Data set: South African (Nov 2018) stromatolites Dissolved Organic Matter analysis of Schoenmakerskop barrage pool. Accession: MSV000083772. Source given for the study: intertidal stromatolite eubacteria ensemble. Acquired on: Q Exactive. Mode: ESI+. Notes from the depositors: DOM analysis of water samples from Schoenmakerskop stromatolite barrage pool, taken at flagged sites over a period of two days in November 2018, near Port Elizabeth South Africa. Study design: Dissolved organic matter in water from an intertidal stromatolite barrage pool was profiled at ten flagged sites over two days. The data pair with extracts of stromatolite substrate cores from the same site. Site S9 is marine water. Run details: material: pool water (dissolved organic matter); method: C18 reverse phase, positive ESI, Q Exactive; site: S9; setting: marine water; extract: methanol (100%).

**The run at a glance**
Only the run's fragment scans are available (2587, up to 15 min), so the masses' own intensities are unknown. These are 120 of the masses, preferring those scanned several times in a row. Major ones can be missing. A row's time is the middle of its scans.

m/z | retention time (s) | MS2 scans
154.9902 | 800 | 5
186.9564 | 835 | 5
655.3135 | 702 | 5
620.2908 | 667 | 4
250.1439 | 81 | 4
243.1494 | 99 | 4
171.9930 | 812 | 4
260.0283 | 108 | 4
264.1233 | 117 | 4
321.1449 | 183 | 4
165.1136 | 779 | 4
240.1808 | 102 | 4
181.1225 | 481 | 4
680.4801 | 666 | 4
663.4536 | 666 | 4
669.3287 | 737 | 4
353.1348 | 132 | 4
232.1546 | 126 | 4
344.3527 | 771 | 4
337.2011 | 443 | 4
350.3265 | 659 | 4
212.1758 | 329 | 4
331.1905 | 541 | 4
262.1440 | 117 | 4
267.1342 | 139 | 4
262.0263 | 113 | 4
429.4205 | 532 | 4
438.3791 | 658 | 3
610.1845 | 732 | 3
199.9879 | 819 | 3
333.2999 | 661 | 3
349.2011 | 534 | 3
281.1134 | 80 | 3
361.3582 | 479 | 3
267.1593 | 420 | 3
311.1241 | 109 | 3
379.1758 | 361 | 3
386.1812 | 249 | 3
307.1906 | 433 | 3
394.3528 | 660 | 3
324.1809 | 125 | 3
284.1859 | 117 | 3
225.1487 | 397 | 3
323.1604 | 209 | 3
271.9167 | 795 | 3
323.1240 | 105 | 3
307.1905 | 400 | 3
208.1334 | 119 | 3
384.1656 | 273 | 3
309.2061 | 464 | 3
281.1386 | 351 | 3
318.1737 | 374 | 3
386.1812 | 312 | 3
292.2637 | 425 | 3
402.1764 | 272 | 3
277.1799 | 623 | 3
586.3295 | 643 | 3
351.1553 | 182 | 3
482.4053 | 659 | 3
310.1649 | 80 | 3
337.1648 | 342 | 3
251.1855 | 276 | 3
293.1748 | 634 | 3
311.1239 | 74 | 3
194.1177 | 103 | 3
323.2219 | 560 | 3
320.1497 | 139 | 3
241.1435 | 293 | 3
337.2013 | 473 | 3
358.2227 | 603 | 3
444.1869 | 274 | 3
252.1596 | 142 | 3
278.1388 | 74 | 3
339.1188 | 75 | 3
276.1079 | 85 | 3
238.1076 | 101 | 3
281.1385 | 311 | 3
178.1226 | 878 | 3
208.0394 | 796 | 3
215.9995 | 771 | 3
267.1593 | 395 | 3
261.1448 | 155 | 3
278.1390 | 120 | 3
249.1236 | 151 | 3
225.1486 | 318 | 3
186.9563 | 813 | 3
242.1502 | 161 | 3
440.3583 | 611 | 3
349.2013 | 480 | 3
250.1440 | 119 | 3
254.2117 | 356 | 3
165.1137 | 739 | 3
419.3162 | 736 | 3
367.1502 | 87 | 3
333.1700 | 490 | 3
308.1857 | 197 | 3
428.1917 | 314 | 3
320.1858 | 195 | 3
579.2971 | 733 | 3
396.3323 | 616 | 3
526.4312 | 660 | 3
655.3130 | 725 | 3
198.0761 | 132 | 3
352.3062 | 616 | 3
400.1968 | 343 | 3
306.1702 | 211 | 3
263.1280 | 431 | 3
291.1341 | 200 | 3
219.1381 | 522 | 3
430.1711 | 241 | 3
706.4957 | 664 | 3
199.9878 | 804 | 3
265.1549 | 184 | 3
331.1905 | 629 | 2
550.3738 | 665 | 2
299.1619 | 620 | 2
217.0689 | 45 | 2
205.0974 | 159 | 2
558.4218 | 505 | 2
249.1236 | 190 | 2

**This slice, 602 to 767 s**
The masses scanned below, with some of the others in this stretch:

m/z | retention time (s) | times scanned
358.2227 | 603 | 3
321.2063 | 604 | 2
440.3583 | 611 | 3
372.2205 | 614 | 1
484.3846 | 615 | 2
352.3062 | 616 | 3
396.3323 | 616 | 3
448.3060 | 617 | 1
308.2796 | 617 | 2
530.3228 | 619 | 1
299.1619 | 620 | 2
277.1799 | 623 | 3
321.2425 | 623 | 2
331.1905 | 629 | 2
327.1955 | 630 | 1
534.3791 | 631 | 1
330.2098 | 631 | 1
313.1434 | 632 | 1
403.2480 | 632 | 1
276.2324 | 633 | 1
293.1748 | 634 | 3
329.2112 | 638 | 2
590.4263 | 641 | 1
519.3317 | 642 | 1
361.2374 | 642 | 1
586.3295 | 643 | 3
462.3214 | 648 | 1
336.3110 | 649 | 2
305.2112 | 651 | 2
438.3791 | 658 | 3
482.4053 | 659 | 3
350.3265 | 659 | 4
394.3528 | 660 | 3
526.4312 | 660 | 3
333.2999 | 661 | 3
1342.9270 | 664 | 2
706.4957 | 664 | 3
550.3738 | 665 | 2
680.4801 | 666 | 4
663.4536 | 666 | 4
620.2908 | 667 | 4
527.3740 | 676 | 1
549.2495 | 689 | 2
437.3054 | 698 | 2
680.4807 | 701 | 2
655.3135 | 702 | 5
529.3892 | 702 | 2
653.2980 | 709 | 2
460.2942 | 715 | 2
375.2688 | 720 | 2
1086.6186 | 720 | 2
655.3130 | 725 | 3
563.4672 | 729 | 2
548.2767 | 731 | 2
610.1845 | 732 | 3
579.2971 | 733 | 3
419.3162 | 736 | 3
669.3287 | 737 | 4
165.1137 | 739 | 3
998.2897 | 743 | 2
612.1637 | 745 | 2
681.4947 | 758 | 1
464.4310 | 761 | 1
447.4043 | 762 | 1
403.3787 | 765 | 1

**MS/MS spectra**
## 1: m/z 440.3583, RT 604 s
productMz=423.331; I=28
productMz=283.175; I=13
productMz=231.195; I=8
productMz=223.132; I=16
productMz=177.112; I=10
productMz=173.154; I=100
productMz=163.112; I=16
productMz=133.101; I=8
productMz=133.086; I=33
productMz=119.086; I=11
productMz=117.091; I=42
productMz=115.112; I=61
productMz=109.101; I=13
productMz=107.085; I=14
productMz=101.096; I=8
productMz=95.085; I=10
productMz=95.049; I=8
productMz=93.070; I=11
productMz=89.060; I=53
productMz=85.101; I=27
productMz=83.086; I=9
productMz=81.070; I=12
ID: Ion C22H50NO7+, likely [M+NH4]+ of C22H46O7; structure open.
Fragment ions:
  81.070 = C6H9+
  83.086 = C6H11+
  85.101 = C6H13+
  89.060 = C4H9O2+
  93.070 = C7H9+
  95.049 = C6H7O+
  95.085 = C7H11+
  101.096 = C6H13O+
  107.085 = C8H11+
  109.101 = C8H13+
  115.112 = C7H15O+
  117.091 = C6H13O2+
  119.086 = C9H11+
  133.086 = C6H13O3+
  133.101 = C10H13+
  163.112 = C11H15O+
  173.154 = C10H21O2+
  177.112 = C8H17O4+
  223.132 = C13H19O3+
  231.195 = C13H27O3+
  283.175 = C12H27O7+
  423.331 = C22H47O7+ loss of NH3
Structure candidates for C22H46O7 [M+NH4]+, most likely first:
  24% CCCCOCC(C)OCC(C)OCC(C)OCC(C)OCC(C)OCC(C)O
  7% CCCCOC(C)COC(C)COC(C)COC(C)COC(C)COC(C)CO
  69% not listed

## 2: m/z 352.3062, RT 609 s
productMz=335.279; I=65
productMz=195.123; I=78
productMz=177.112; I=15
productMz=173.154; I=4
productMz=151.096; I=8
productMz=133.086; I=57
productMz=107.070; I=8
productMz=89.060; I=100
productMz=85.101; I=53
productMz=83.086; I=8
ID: Ion C18H42NO5+, likely [M+NH4]+ of C18H38O5; structure open.
Fragment ions:
  83.086 = C6H11+
  85.101 = C6H13+
  107.070 = C4H11O3+
  151.096 = C6H15O4+
  173.154 = C10H21O2+
  195.123 = C8H19O5+
  335.279 = C18H39O5+ loss of NH3
Structure candidates for C18H38O5 [M+NH4]+, most likely first:
  37% 2-[2-[2-(2-decoxyethoxy)ethoxy]ethoxy]ethanol, CCCCCCCCCCOCCOCCOCCOCCO
  5% 2-[2-[2-[2-(8-methylnonoxy)ethoxy]ethoxy]ethoxy]ethanol, CC(C)CCCCCCCOCCOCCOCCOCCO
  58% not listed

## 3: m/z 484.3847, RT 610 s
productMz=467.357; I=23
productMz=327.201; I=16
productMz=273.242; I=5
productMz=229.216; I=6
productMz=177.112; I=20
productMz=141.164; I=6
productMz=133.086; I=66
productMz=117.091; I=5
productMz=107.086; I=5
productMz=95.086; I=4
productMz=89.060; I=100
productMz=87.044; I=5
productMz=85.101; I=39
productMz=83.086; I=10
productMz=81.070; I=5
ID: Ion C24H54NO8+, likely [M+NH4]+ of C24H50O8; structure open.
Fragment ions:
  81.070 = C6H9+
  83.086 = C6H11+
  85.101 = C6H13+
  87.044 = C4H7O2+
  89.060 = C4H9O2+
  95.086 = C7H11+
  107.086 = C8H11+
  117.091 = C6H13O2+
  133.086 = C6H13O3+
  141.164 = C10H21+
  177.112 = C8H17O4+
  229.216 = C14H29O2+
  327.201 = C14H31O8+
  467.357 = C24H51O8+ loss of NH3
Structure candidates for C24H50O8 [M+NH4]+, most likely first:
  50% CCCCCCCCCCOCCOCCOCCOCCOCCOCCOCCO
  50% not listed

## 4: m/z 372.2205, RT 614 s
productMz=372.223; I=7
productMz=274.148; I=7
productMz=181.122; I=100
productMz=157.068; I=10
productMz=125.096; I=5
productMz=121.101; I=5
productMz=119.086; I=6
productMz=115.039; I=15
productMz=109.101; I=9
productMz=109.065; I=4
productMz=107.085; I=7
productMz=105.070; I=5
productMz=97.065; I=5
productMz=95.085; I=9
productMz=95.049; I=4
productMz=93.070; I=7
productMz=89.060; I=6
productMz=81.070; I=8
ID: Formula only (level 4): C19H33NO4S, [M+H]+.
Fragment ions:
  81.070 = C6H9+
  93.070 = C7H9+
  95.049 = C6H7O+
  95.085 = C7H11+
  97.065 = C6H9O+
  105.070 = C8H9+
  107.085 = C8H11+
  109.065 = C7H9O+
  109.101 = C8H13+
  115.039 = C5H7O3+
  119.086 = C9H11+
  121.101 = C9H13+
  125.096 = C8H13O+
  157.068 = C8H13OS+
  181.122 = C11H17O2+
  274.148 = C13H24NO3S+ loss of C6H10O
  372.223 = C19H34NO4S+ (precursor)

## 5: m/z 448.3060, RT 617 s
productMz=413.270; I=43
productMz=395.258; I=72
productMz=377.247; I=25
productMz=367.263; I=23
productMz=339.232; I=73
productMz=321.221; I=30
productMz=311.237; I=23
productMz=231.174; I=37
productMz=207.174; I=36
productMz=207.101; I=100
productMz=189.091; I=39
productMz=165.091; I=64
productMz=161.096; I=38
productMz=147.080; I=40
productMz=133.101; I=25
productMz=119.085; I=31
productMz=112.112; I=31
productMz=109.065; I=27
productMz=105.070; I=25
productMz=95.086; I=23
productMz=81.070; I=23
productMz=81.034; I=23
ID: Ion formula C26H42NO5+; adduct and structure open.
Fragment ions:
  81.034 = C5H5O+
  81.070 = C6H9+
  95.086 = C7H11+
  105.070 = C8H9+
  109.065 = C7H9O+
  119.085 = C9H11+
  133.101 = C10H13+
  147.080 = C10H11O+
  161.096 = C11H13O+
  165.091 = C10H13O2+
  189.091 = C12H13O2+
  207.101 = C12H15O3+
  207.174 = C14H23O+
  231.174 = C16H23O+
  311.237 = C22H31O+
  321.221 = C23H29O+
  339.232 = C23H31O2+
  367.263 = C25H35O2+
  377.247 = C26H33O2+
  395.258 = C26H35O3+ loss of 2 H2O + NH3
  413.270 = C26H37O4+ loss of H2O + NH3

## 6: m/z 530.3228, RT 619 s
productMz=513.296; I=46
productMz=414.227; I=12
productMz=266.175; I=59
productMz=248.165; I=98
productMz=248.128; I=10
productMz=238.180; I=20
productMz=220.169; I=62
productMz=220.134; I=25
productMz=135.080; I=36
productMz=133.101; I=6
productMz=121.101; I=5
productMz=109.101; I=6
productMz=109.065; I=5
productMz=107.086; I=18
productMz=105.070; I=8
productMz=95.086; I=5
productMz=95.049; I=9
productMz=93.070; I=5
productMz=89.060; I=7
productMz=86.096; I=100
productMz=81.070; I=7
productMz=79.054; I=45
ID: Ion formula C29H44N3O6+; adduct and structure open.
Fragment ions:
  79.054 = C6H7+
  81.070 = C6H9+
  86.096 = C5H12N+
  93.070 = C7H9+
  95.049 = C6H7O+
  95.086 = C7H11+
  105.070 = C8H9+
  107.086 = C8H11+
  109.065 = C7H9O+
  109.101 = C8H13+
  121.101 = C9H13+
  133.101 = C10H13+
  135.080 = C9H11O+
  220.169 = C14H22NO+
  238.180 = C14H24NO2+
  248.128 = C14H18NO3+
  248.165 = C15H22NO2+
  266.175 = C15H24NO3+
  414.227 = C24H32NO5+
  513.296 = C29H41N2O6+ loss of NH3

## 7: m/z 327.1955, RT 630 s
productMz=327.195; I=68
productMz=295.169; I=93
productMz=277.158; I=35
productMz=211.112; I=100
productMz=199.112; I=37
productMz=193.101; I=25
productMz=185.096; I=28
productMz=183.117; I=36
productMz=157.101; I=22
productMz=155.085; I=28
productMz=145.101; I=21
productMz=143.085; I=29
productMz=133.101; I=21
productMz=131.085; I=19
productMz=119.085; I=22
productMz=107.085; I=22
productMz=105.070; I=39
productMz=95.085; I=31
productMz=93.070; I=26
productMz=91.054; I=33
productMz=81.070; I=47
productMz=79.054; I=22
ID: Ion formula C21H27O3+; adduct and structure open.
Fragment ions:
  79.054 = C6H7+
  81.070 = C6H9+
  91.054 = C7H7+
  93.070 = C7H9+
  95.085 = C7H11+
  105.070 = C8H9+
  107.085 = C8H11+
  119.085 = C9H11+
  131.085 = C10H11+
  133.101 = C10H13+
  143.085 = C11H11+
  145.101 = C11H13+
  155.085 = C12H11+
  157.101 = C12H13+
  183.117 = C14H15+
  185.096 = C13H13O+
  193.101 = C15H13+
  199.112 = C14H15O+
  211.112 = C15H15O+
  277.158 = C20H21O+
  295.169 = C20H23O2+ loss of CH4O
  327.195 = C21H27O3+ (precursor)

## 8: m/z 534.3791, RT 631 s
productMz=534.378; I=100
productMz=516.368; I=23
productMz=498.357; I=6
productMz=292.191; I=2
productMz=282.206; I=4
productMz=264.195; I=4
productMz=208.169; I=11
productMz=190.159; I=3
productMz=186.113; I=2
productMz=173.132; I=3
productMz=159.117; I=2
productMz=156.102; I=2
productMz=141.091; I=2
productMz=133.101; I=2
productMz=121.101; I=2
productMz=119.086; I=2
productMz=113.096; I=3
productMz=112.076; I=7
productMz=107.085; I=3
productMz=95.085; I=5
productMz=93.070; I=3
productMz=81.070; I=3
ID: Ion formula C31H52NO6+; adduct and structure open.
Fragment ions:
  81.070 = C6H9+
  93.070 = C7H9+
  95.085 = C7H11+
  107.085 = C8H11+
  112.076 = C6H10NO+
  113.096 = C7H13O+
  119.086 = C9H11+
  121.101 = C9H13+
  133.101 = C10H13+
  141.091 = C8H13O2+
  156.102 = C8H14NO2+
  159.117 = C12H15+
  173.132 = C13H17+
  186.113 = C9H16NO3+
  190.159 = C13H20N+
  208.169 = C13H22NO+
  264.195 = C16H26NO2+
  282.206 = C16H28NO3+
  292.191 = C17H26NO3+
  498.357 = C31H48NO4+ loss of 2 H2O
  516.368 = C31H50NO5+ loss of H2O
  534.378 = C31H52NO6+ (precursor)

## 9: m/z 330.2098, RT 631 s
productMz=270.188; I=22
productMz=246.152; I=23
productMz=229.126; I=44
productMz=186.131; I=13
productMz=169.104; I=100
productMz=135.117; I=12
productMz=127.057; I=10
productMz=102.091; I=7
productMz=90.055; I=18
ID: Ion formula C17H32NO3S+; adduct and structure open.
Fragment ions:
  90.055 = C3H8NO2+
  102.091 = C5H12NO+
  127.057 = C7H11S+
  135.117 = C10H15+
  169.104 = C10H17S+
  186.131 = C10H20NS+
  229.126 = C12H21O2S+
  246.152 = C12H24NO2S+ loss of C5H8O
  270.188 = C15H28NOS+ loss of C2H4O2

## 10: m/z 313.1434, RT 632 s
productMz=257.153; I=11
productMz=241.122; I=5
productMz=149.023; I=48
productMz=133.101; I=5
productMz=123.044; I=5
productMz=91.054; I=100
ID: Ion formula C19H21O4+; adduct and structure open.
Fragment ions:
  91.054 = C7H7+
  123.044 = C7H7O2+
  133.101 = C10H13+
  149.023 = C8H5O3+
  241.122 = C16H17O2+ loss of C3H4O2
  257.153 = C17H21O2+ loss of C2O2

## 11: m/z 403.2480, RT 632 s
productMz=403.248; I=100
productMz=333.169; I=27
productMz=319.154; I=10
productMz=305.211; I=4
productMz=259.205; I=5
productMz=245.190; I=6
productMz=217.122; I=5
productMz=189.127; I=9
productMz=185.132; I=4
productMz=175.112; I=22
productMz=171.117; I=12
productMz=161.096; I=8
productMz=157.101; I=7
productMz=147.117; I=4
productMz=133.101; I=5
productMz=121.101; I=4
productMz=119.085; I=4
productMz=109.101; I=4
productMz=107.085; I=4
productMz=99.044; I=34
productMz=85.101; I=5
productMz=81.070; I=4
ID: Ion formula C24H35O5+; adduct and structure open.
Fragment ions:
  81.070 = C6H9+
  85.101 = C6H13+
  99.044 = C5H7O2+
  107.085 = C8H11+
  109.101 = C8H13+
  119.085 = C9H11+
  121.101 = C9H13+
  133.101 = C10H13+
  147.117 = C11H15+
  157.101 = C12H13+
  161.096 = C11H13O+
  171.117 = C13H15+
  175.112 = C12H15O+
  185.132 = C14H17+
  189.127 = C13H17O+
  217.122 = C14H17O2+
  245.190 = C17H25O+
  259.205 = C18H27O+
  305.211 = C19H29O3+ loss of C5H6O2
  319.154 = C18H23O5+ loss of C6H12
  333.169 = C19H25O5+ loss of C5H10
  403.248 = C24H35O5+ (precursor)

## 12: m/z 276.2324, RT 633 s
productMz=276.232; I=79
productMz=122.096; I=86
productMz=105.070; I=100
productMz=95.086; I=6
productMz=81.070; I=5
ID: [M+H]+, C18H29NO, C(CCCC)CCCCC(=O)NCCc1ccccc1, phenylethylamide 275 [level 2].
Fragment ions:
  81.070 = C6H9+
  95.086 = C7H11+
  105.070 = C8H9+
  122.096 = C8H12N+ (piece *NCCc1ccccc1)
  276.232 = C18H30NO+ (precursor)

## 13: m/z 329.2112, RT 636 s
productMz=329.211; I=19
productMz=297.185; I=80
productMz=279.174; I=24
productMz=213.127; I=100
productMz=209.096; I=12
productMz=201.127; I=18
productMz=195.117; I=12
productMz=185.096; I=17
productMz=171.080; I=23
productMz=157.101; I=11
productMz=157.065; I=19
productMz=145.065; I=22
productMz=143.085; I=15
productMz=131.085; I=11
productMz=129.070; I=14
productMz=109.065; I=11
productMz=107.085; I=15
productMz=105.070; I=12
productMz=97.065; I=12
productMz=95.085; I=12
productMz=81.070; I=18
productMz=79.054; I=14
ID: Ion formula C21H29O3+; adduct and structure open.
Fragment ions:
  79.054 = C6H7+
  81.070 = C6H9+
  95.085 = C7H11+
  97.065 = C6H9O+
  105.070 = C8H9+
  107.085 = C8H11+
  109.065 = C7H9O+
  129.070 = C10H9+
  131.085 = C10H11+
  143.085 = C11H11+
  145.065 = C10H9O+
  157.065 = C11H9O+
  157.101 = C12H13+
  171.080 = C12H11O+
  185.096 = C13H13O+
  195.117 = C15H15+
  201.127 = C14H17O+
  213.127 = C15H17O+
  279.174 = C20H23O+
  297.185 = C20H25O2+ loss of CH4O
  329.211 = C21H29O3+ (precursor)

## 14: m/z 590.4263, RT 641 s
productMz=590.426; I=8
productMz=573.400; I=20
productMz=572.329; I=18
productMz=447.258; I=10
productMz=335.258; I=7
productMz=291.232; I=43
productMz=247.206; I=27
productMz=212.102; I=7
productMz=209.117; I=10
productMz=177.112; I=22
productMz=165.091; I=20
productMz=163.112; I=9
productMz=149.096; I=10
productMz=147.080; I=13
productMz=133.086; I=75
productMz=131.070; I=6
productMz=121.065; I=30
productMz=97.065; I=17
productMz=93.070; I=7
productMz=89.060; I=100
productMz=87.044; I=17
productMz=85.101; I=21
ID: Ion formula C31H60NO9+; adduct and structure open. Likely class: Phenol ethers.
Fragment ions:
  85.101 = C6H13+
  87.044 = C4H7O2+
  93.070 = C7H9+
  97.065 = C6H9O+
  121.065 = C8H9O+
  131.070 = C6H11O3+
  147.080 = C10H11O+
  149.096 = C10H13O+
  163.112 = C11H15O+
  165.091 = C10H13O2+
  209.117 = C12H17O3+
  247.206 = C17H27O+
  291.232 = C19H31O2+
  447.258 = C22H39O9+
  573.400 = C31H57O9+ loss of NH3
  590.426 = C31H60NO9+ (precursor)

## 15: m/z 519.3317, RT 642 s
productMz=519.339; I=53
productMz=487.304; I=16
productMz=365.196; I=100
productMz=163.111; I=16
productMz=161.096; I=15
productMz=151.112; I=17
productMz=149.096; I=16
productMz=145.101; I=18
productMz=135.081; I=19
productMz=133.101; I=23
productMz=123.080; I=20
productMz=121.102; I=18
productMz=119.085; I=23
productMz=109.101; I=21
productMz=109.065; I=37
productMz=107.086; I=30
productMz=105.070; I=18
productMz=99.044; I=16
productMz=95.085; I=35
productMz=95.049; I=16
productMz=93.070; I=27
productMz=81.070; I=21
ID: Formula candidates: C30H47O7+, score 0.86. The first would be C30H46O7 as [M+H]+. Under C30H47O7+: assigned product ions: 365.196 C20H29O6+, 163.111 C11H15O+, 161.096 C11H13O+, 151.112 C10H15O+, 149.096 C10H13O+, 145.101 C11H13+, 135.081 C9H11O+, 133.101 C10H13+, 123.080 C8H11O+, 121.102 C9H13+, 119.085 C9H11+, 109.101 C8H13+, 109.065 C7H9O+, 107.086 C8H11+, 105.070 C8H9+, 99.044 C5H7O2+, 95.085 C7H11+, 95.049 C6H7O+, 93.070 C7H9+, 81.070 C6H9+. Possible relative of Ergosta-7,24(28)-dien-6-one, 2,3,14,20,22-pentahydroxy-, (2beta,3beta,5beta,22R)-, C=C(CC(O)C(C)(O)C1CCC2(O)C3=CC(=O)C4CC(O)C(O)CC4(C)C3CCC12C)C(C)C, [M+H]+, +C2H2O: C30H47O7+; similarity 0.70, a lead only.

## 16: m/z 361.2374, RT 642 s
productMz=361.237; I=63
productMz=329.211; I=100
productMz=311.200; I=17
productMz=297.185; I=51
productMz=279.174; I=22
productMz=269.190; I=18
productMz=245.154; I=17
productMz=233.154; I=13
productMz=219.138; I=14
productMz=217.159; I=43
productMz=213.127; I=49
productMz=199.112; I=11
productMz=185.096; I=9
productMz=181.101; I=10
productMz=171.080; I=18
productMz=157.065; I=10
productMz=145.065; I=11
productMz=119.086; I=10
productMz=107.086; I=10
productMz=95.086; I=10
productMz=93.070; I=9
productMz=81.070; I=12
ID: Ion formula C22H33O4+; adduct and structure open.
Fragment ions:
  81.070 = C6H9+
  93.070 = C7H9+
  95.086 = C7H11+
  107.086 = C8H11+
  119.086 = C9H11+
  145.065 = C10H9O+
  157.065 = C11H9O+
  171.080 = C12H11O+
  181.101 = C14H13+
  185.096 = C13H13O+
  199.112 = C14H15O+
  213.127 = C15H17O+
  217.159 = C15H21O+
  219.138 = C14H19O2+
  233.154 = C15H21O2+
  245.154 = C16H21O2+
  269.190 = C19H25O+ loss of C3H8O3
  279.174 = C20H23O+
  297.185 = C20H25O2+
  311.200 = C21H27O2+
  329.211 = C21H29O3+ loss of CH4O
  361.237 = C22H33O4+ (precursor)

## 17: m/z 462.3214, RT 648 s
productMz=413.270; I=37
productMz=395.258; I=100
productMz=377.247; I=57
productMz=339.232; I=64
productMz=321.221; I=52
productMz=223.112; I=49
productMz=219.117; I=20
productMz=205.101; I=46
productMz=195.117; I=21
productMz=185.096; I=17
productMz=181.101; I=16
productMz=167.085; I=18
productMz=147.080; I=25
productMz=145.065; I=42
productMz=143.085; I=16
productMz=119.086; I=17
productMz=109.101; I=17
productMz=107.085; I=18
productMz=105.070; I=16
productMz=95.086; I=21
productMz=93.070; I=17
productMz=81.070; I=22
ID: Ion C27H44NO5+, likely [M+NH4]+ of C27H40O5; structure open.
Fragment ions:
  81.070 = C6H9+
  93.070 = C7H9+
  95.086 = C7H11+
  105.070 = C8H9+
  107.085 = C8H11+
  109.101 = C8H13+
  119.086 = C9H11+
  143.085 = C11H11+
  145.065 = C10H9O+
  147.080 = C10H11O+
  167.085 = C13H11+
  181.101 = C14H13+
  185.096 = C13H13O+
  195.117 = C15H15+
  205.101 = C16H13+
  219.117 = C17H15+
  223.112 = C16H15O+
  377.247 = C26H33O2+
  395.258 = C26H35O3+
  413.270 = C26H37O4+

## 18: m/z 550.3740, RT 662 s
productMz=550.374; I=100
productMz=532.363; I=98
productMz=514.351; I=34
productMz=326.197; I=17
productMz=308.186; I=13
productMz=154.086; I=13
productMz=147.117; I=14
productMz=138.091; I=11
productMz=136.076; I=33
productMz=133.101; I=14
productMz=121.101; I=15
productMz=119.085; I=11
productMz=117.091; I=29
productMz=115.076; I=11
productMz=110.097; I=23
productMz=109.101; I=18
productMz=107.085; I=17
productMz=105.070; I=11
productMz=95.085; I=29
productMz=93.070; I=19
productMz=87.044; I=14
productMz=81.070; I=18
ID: Best ion formula, uncertain: C31H52NO7+.
Fragment ions:
  81.070 = C6H9+
  87.044 = C4H7O2+
  93.070 = C7H9+
  95.085 = C7H11+
  105.070 = C8H9+
  107.085 = C8H11+
  109.101 = C8H13+
  110.097 = C7H12N+
  115.076 = C6H11O2+
  117.091 = C6H13O2+
  119.085 = C9H11+
  121.101 = C9H13+
  133.101 = C10H13+
  136.076 = C8H10NO+
  138.091 = C8H12NO+
  147.117 = C11H15+
  154.086 = C8H12NO2+
  308.186 = C17H26NO4+
  326.197 = C17H28NO5+
  532.363 = C31H50NO6+ loss of H2O
  550.374 = C31H52NO7+ (precursor)

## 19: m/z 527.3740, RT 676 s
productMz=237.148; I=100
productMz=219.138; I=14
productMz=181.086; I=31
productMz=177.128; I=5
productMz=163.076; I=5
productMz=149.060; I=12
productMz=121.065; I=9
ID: Best ion formula, uncertain: C33H51O5+.
Fragment ions:
  121.065 = C8H9O+
  149.060 = C9H9O2+
  163.076 = C10H11O2+
  177.128 = C12H17O+
  181.086 = C10H13O3+
  219.138 = C14H19O2+
  237.148 = C14H21O3+

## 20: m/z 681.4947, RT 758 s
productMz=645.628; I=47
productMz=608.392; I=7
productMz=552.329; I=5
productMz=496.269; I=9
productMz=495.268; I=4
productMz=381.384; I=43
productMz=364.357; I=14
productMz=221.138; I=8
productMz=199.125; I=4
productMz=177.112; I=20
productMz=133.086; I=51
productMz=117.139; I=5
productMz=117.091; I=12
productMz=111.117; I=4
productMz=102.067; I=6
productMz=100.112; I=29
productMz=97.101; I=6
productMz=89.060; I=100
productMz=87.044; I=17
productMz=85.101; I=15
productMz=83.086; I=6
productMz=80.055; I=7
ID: Small ions: 133.086 C6H13O3+, 117.091 C6H13O2+, 100.112 C6H14N+, 97.101 C7H13+, 89.060 C4H9O2+, 87.044 C4H7O2+, 85.101 C6H13+, 83.086 C6H11+.

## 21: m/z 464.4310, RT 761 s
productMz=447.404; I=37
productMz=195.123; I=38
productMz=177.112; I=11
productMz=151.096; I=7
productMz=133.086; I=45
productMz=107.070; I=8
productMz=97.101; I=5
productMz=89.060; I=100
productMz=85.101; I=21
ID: [M+NH4]+ of C26H54O5; a weak lead is 2-[2-[2-(2-octadecoxyethoxy)ethoxy]ethoxy]ethanol, CCCCCCCCCCCCCCCCCCOCCOCCOCCOCCO or something close to it.
Fragment ions:
  85.101 = C6H13+
  97.101 = C7H13+
  107.070 = C4H11O3+
  151.096 = C6H15O4+
  195.123 = C8H19O5+
  447.404 = C26H55O5+ loss of NH3

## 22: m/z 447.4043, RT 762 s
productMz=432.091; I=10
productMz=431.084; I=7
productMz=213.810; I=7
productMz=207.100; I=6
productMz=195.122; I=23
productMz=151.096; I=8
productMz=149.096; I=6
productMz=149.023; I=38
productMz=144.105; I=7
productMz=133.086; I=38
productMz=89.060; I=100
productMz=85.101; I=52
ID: Comes out with scan 21, and the two masses fit one molecule, C26H54O5, as [M+NH4]+ there and [M+H]+ here. The ion is then C26H55O5+.
Fragment ions:
  85.101 = C6H13+
  149.096 = C10H13O+
  151.096 = C6H15O4+
  195.122 = C8H19O5+
Structure candidates for C26H54O5 [M+H]+, most likely first:
  38% 2-[2-[2-(2-octadecoxyethoxy)ethoxy]ethoxy]ethanol, CCCCCCCCCCCCCCCCCCOCCOCCOCCOCCO
  62% not listed

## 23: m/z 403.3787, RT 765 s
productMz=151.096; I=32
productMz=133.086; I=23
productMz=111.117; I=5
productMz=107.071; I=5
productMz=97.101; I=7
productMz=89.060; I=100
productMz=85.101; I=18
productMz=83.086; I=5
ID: [M+H]+ of C24H50O4; a weak lead is 2-[2-(2-octadecoxyethoxy)ethoxy]ethanol, CCCCCCCCCCCCCCCCCCOCCOCCOCCO or something close to it. Likely class: Organooxygen compounds.
Fragment ions:
  83.086 = C6H11+
  85.101 = C6H13+
  97.101 = C7H13+
  107.071 = C4H11O3+
  111.117 = C8H15+
  151.096 = C6H15O4+

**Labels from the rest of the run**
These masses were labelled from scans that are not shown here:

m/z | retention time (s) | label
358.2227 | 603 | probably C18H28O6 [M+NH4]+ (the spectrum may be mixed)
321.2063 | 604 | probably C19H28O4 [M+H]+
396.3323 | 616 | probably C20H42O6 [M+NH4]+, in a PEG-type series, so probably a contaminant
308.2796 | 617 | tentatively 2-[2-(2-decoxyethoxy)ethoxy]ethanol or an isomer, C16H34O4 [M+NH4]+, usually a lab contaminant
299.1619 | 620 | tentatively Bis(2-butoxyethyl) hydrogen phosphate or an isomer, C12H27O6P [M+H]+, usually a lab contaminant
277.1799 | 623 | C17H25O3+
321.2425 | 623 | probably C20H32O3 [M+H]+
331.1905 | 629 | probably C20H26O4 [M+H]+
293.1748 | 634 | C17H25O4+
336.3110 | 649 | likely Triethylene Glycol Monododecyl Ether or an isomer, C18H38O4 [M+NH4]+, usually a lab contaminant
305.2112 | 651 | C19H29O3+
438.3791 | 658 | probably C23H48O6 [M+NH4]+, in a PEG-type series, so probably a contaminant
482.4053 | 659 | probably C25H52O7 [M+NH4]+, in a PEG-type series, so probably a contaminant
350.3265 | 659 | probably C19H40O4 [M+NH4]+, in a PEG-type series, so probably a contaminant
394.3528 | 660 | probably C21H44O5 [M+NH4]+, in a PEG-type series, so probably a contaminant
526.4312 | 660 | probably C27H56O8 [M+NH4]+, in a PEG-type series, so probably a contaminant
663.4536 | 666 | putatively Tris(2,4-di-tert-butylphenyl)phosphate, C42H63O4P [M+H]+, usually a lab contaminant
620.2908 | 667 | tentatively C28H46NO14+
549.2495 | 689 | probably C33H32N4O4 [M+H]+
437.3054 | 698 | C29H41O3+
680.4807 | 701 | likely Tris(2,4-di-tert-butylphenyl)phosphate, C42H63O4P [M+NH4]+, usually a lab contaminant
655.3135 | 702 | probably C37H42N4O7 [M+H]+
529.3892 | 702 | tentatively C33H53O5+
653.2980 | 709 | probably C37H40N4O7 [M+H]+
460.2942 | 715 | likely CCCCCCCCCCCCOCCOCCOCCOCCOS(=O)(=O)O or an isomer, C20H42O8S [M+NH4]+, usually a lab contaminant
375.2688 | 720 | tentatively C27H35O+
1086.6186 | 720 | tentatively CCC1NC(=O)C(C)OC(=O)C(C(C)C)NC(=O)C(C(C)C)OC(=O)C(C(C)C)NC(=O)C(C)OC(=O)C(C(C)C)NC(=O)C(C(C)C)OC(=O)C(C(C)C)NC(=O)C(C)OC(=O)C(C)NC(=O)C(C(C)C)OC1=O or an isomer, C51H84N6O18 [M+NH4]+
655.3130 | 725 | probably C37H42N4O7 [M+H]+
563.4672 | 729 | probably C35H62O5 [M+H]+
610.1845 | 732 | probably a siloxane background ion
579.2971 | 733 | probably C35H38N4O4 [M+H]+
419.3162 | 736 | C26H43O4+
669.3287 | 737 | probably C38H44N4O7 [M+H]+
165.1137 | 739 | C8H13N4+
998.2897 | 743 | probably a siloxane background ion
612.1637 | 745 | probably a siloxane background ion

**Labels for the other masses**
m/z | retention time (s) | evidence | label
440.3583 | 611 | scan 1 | probably C22H46O7 [M+NH4]+, in a PEG-type series, so probably a contaminant
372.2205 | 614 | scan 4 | probably C19H33NO4S [M+H]+
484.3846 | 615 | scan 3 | probably C24H50O8 [M+NH4]+, in a PEG-type series, so probably a contaminant
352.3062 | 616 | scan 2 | probably C18H38O5 [M+NH4]+, in a PEG-type series, so probably a contaminant
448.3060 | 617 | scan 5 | C26H42NO5+
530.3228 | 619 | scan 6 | C29H44N3O6+
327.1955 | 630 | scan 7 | C21H27O3+
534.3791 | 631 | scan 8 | C31H52NO6+
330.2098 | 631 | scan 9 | C17H32NO3S+
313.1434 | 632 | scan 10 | C19H21O4+
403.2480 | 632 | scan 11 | C24H35O5+
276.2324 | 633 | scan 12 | putatively phenylethylamide 275, C18H29NO [M+H]+
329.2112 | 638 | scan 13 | C21H29O3+
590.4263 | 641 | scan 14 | C31H60NO9+
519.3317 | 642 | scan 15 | unassigned
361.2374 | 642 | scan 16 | C22H33O4+
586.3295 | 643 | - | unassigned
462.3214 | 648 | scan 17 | probably C27H40O5 [M+NH4]+
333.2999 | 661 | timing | probably [M+H]+ of the molecule that gives 350.3265 (C19H40O4), in a PEG-type series, so probably a contaminant
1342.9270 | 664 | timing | probably [2M+NH4]+ of the molecule that gives 663.4536 (putatively Tris(2,4-di-tert-butylphenyl)phosphate), usually a lab contaminant
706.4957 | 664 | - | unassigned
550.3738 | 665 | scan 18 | tentatively C31H52NO7+
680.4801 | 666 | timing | probably [M+NH4]+ of the molecule that gives 663.4536 (putatively Tris(2,4-di-tert-butylphenyl)phosphate), usually a lab contaminant
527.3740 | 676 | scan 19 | tentatively C33H51O5+
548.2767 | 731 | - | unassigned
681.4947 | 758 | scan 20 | unassigned
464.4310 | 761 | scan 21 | tentatively 2-[2-[2-(2-octadecoxyethoxy)ethoxy]ethoxy]ethanol or an isomer, C26H54O5 [M+NH4]+, usually a lab contaminant
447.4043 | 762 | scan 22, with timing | probably [M+H]+ of the molecule that gives 464.4310 (C26H54O5), usually a lab contaminant
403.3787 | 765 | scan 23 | tentatively 2-[2-(2-octadecoxyethoxy)ethoxy]ethanol or an isomer, C24H50O4 [M+H]+, usually a lab contaminant

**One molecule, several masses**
- At 659 s, 2 masses probably come from one molecule, C19H40O4, in a PEG-type series, so probably a contaminant: 350.3265 [M+NH4]+ and 333.2999 [M+H]+.
- At 666 s, 3 masses probably come from one molecule, putatively Tris(2,4-di-tert-butylphenyl)phosphate (C42H63O4P), usually a lab contaminant: 663.4536 [M+H]+, 680.4801 [M+NH4]+ and 1342.9270 [2M+NH4]+.
- At 761 s, 2 masses probably come from one molecule, tentatively 2-[2-[2-(2-octadecoxyethoxy)ethoxy]ethoxy]ethanol or an isomer (C26H54O5), usually a lab contaminant: 464.4310 [M+NH4]+ and 447.4043 [M+H]+.